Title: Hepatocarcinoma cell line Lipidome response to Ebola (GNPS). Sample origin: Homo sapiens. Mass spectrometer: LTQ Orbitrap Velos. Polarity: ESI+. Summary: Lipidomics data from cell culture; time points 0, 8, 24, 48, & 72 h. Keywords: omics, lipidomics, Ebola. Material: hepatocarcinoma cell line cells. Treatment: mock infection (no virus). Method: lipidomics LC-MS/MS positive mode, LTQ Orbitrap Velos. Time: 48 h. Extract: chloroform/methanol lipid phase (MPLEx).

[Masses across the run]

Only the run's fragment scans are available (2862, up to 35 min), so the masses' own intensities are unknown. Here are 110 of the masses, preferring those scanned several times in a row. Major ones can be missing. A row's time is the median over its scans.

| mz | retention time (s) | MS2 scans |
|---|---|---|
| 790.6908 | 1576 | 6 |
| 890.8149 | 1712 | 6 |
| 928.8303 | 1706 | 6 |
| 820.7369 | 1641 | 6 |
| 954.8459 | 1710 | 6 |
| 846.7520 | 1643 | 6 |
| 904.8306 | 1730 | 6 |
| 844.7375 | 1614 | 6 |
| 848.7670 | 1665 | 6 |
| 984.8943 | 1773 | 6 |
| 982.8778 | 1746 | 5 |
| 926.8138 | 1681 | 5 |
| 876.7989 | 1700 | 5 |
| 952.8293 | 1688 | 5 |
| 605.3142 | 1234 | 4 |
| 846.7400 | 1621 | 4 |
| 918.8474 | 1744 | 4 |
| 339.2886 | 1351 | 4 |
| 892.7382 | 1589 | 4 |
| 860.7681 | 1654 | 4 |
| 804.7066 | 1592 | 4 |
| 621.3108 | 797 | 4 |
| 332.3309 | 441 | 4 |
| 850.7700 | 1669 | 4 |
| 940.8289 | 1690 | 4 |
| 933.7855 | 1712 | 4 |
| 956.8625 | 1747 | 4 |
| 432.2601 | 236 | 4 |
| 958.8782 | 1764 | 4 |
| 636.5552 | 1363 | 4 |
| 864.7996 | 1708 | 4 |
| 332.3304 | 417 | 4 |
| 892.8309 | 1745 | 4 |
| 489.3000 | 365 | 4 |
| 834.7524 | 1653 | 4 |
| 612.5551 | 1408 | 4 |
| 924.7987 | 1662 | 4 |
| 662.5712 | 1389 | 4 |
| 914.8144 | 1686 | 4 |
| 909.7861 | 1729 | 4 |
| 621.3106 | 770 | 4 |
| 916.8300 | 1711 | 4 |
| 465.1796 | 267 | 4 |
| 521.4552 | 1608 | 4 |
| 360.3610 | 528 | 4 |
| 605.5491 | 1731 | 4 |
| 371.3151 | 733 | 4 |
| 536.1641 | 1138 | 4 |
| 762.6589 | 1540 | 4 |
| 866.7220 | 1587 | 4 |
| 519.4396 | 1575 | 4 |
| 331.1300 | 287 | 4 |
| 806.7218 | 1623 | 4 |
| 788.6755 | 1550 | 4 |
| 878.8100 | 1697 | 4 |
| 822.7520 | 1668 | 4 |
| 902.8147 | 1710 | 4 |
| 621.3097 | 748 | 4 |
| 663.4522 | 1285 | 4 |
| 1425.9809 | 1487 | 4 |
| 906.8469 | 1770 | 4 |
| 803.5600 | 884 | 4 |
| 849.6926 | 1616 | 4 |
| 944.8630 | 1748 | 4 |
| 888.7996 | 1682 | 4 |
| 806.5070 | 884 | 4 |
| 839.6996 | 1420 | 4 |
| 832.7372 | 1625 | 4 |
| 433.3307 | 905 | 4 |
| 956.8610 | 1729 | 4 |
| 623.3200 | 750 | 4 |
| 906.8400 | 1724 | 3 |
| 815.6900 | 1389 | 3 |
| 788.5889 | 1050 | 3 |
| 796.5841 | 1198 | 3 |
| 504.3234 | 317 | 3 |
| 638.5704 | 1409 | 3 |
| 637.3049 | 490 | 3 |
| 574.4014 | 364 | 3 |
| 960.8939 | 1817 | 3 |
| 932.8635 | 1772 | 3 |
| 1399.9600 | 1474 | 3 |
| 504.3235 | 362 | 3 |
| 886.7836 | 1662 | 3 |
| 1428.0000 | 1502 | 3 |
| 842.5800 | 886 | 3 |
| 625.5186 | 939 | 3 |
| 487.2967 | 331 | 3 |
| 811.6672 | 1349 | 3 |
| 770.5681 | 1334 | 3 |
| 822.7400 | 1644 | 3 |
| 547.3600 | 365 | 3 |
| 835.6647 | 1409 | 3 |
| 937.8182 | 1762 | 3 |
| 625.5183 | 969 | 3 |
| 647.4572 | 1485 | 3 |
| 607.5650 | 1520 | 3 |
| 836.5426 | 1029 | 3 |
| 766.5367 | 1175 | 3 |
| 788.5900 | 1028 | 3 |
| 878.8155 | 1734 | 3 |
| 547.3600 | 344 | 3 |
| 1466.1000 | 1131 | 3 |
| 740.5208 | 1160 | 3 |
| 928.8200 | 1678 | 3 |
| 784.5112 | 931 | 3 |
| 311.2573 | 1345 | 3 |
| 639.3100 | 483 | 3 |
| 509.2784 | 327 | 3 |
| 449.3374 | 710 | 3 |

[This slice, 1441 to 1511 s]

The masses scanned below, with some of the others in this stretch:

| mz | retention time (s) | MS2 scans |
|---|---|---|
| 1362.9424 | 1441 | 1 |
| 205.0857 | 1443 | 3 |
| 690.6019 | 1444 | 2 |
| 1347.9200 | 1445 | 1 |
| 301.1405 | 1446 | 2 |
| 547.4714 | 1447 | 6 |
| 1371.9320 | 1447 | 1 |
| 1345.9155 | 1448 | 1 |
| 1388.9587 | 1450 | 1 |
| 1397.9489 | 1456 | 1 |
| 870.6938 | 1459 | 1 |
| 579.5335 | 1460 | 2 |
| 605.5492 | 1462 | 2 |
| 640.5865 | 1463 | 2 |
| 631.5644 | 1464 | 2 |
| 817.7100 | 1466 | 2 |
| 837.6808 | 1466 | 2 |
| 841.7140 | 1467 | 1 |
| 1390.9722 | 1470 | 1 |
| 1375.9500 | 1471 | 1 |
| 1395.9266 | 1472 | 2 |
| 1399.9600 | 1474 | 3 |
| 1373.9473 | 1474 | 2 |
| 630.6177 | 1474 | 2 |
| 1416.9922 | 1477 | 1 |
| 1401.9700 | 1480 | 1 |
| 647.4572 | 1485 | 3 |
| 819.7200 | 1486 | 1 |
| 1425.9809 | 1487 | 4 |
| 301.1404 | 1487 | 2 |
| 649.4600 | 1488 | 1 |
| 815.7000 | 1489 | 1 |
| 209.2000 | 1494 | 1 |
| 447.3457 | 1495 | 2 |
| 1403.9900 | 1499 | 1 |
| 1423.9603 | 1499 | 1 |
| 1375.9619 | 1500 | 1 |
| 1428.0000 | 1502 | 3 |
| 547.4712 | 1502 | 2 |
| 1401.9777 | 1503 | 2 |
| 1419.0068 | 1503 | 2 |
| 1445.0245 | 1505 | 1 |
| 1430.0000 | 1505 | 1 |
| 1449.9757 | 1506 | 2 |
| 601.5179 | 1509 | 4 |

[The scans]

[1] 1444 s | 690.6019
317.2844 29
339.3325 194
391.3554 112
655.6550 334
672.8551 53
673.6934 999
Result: Likely inorganic or metal-containing ion. Estimated probability 0.80.

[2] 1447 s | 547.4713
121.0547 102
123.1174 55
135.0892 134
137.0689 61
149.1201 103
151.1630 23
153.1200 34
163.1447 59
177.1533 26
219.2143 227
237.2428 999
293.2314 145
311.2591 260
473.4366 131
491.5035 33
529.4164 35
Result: Fragments: 473.4366 C32H57O2+, 311.2591 C19H35O3+, 123.1174 C9H15+. Tentative composition C35H63O4+. Much of the strong signal is not assigned to this ion.

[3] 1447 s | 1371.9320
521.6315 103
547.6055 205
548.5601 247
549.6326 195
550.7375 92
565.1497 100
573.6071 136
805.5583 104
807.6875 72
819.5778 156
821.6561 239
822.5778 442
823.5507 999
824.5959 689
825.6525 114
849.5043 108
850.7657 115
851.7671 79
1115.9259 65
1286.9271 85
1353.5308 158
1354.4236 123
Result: Tentative composition C75H137O17P2+. Another ion of the same compound would help confirm this. Much of the strong signal is not assigned to this ion.

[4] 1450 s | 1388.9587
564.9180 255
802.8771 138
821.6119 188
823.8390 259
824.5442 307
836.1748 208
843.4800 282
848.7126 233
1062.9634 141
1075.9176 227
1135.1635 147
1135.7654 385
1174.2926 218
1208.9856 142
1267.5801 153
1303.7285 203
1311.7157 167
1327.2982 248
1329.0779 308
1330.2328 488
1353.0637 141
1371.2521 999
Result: Tentative composition C75H140NO17P2+. Another ion of the same compound would help confirm this. Much of the strong signal is not assigned to this ion.

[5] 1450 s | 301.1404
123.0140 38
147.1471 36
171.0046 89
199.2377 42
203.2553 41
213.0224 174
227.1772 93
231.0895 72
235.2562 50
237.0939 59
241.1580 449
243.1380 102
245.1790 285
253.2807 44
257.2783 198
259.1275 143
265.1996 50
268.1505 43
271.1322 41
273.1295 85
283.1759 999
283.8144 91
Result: The ion is C16H22NaO4+. Another ion of the same compound would help confirm this. Much of the strong signal is not assigned to this ion.

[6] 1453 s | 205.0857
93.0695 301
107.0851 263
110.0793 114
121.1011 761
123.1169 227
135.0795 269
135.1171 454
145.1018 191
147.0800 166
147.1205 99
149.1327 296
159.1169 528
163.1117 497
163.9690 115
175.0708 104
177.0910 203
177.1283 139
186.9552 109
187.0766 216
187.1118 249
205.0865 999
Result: The ion is C12H13O3+. This scan alone may not settle the call.

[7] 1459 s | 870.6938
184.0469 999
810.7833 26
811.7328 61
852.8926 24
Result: Tentative composition C50H97NO8P+.

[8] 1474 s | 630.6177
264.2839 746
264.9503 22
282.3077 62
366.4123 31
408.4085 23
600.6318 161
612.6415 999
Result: The ion is C42H80NO2+. This scan alone may not settle the call. Much of the strong signal is not assigned to this ion.

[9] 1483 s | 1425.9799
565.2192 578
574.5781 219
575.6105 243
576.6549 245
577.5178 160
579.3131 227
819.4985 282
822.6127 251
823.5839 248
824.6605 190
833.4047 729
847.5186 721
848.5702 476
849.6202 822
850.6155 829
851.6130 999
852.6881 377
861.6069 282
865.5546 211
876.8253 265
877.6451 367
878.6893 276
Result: Tentative composition C77H144NaO17P2+. This scan alone may not settle the call. Much of the strong signal is not assigned to this ion.

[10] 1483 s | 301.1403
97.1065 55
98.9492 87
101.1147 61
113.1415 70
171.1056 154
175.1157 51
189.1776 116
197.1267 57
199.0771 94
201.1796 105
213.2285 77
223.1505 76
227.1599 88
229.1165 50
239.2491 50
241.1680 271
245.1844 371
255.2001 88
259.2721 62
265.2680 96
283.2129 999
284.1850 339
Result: Tentative composition C16H22NaO4+. This scan alone may not settle the call. Much of the strong signal is not assigned to this ion.

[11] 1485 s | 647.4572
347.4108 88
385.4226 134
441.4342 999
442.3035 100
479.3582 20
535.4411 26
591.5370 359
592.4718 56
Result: The ion is C42H64O3P+. This scan alone may not settle the call.

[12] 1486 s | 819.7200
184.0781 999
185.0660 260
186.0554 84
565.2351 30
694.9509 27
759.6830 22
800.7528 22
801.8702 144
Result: Tentative composition C47H98N2O6P+. The selected precursor is its M+2 isotope peak.

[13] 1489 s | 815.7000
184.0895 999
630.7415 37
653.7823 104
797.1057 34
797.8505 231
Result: Probably SM 42:1;O2, C47H95N2O6P, as [M+H]+. This scan alone may not settle the call. Estimated probability 0.73.

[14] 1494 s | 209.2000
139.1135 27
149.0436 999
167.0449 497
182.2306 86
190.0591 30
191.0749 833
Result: Tentative composition C13H25N2+. This scan alone may not settle the call. Much of the strong signal is not assigned to this ion.

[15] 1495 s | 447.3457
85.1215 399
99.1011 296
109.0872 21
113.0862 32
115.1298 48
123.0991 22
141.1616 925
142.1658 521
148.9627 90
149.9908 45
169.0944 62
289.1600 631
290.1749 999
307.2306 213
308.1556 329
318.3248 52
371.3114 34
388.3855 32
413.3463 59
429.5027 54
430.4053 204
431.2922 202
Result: Tentative composition C28H47O4+. Much of the strong signal is not assigned to this ion.

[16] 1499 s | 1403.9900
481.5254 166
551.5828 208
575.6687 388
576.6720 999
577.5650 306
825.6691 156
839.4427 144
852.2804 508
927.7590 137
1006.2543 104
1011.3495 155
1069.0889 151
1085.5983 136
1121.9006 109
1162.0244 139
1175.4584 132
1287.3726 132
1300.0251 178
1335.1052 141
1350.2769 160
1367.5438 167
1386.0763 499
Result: Tentative composition C77H145O17P2+. Another ion of the same compound would help confirm this. Much of the strong signal is not assigned to this ion.

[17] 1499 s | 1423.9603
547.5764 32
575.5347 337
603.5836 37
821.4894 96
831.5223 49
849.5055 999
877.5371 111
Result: Tentative composition C77H142NaO17P2+. This scan alone may not settle the call. Much of the strong signal is not assigned to this ion.

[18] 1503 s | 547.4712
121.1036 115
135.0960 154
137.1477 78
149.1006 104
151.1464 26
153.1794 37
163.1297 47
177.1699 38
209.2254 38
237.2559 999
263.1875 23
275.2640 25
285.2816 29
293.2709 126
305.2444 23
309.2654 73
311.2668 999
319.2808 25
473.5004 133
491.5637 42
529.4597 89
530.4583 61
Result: Tentative composition C35H63O4+.

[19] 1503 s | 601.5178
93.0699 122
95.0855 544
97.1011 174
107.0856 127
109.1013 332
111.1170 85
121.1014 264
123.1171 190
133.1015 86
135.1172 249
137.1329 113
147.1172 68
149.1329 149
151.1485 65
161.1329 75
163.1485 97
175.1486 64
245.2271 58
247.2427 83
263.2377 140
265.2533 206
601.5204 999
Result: Tentative composition C39H69O4+. Estimated probability 0.85.

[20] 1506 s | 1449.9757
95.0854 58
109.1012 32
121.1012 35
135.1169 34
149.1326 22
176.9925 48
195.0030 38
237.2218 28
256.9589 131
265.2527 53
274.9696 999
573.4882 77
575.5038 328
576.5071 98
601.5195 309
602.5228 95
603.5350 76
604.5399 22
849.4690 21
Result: Peaks explained: 274.9696 C3H10NaO9P2+, 256.9589 C3H8NaO8P2+, 95.0854 C7H11+. Tentative composition C79H144NaO17P2+. Estimated probability 0.64.

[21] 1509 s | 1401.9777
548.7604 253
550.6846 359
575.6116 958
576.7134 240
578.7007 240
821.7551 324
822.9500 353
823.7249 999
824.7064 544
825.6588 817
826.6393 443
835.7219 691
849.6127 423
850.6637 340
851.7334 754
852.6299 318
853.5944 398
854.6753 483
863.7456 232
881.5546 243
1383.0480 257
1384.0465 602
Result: Tentative composition C77H143O17P2+. Another ion of the same compound would help confirm this. Much of the strong signal is not assigned to this ion.

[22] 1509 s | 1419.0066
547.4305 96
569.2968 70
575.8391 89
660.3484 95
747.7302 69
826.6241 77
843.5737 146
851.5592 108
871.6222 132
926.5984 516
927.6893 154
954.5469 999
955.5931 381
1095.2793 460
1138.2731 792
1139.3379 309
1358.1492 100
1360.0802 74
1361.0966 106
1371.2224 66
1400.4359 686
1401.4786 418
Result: Tentative composition C77H146NO17P2+. Another ion of the same compound would help confirm this.

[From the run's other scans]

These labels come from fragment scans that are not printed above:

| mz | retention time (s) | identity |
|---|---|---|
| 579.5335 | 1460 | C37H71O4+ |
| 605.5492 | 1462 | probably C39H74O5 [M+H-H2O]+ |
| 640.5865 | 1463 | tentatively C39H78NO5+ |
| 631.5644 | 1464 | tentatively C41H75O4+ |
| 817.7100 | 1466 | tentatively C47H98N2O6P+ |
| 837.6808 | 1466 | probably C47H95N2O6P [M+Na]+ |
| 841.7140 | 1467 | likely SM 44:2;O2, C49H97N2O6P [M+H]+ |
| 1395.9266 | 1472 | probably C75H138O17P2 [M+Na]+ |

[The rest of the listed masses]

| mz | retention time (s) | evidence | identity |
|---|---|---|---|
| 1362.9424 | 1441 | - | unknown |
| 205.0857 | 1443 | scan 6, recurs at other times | probably C12H13O3+ (perhaps background, or a peak's tail) |
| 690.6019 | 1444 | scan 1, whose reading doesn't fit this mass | unknown |
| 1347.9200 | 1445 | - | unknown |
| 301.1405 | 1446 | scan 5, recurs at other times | probably C16H22NaO4+ (the spectrum may be mixed) (perhaps background, or a peak's tail) |
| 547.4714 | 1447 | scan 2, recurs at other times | tentatively C35H63O4+ (the spectrum may be mixed) (perhaps background, or a peak's tail) |
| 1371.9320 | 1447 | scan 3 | tentatively C75H137O17P2+ (the spectrum may be mixed) |
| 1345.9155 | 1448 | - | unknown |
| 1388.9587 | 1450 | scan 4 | tentatively C75H140NO17P2+ (the spectrum may be mixed) |
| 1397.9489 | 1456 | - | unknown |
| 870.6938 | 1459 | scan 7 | tentatively C50H97NO8P+ |
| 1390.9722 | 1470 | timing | probably [M+NH4]+ of the molecule that gives 1395.9266 (C75H138O17P2) |
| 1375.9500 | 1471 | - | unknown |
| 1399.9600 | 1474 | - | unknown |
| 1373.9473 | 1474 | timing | probably [M+H]+ of the molecule that gives 1395.9266 (C75H138O17P2) |
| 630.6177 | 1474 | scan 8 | probably C42H80NO2+ (the spectrum may be mixed) |
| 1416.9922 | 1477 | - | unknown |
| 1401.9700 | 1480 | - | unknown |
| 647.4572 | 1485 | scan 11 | probably C42H64O3P+ |
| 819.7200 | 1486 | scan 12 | perhaps an isotope peak of C47H98N2O6P+ |
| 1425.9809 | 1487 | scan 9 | tentatively C77H144NaO17P2+ (the spectrum may be mixed) |
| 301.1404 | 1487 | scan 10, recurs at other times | tentatively C16H22NaO4+ (the spectrum may be mixed) (perhaps background, or a peak's tail) |
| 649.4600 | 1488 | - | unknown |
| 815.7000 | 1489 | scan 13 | likely SM 42:1;O2, C47H95N2O6P [M+H]+ |
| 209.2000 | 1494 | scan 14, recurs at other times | tentatively C13H25N2+ (the spectrum may be mixed) (perhaps background, or a peak's tail) |
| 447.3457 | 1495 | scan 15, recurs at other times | tentatively C28H47O4+ (the spectrum may be mixed) (perhaps background, or a peak's tail) |
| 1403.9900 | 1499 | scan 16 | tentatively C77H145O17P2+ (the spectrum may be mixed) |
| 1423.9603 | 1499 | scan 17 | tentatively C77H142NaO17P2+ (the spectrum may be mixed) |
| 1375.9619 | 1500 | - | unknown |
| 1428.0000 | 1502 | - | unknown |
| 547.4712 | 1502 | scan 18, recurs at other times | tentatively C35H63O4+ (perhaps background, or a peak's tail) |
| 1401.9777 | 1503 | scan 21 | tentatively C77H143O17P2+ (the spectrum may be mixed) |
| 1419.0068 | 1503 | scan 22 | tentatively C77H146NO17P2+ |
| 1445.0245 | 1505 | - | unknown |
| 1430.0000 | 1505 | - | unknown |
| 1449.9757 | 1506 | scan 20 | tentatively C79H144NaO17P2+ |
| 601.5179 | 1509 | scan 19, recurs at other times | tentatively C39H69O4+ (perhaps background, or a peak's tail) |

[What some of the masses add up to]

- At 1472 s, 3 masses probably come from one molecule, C75H138O17P2: 1395.9266 [M+Na]+, 1373.9473 [M+H]+ and 1390.9722 [M+NH4]+.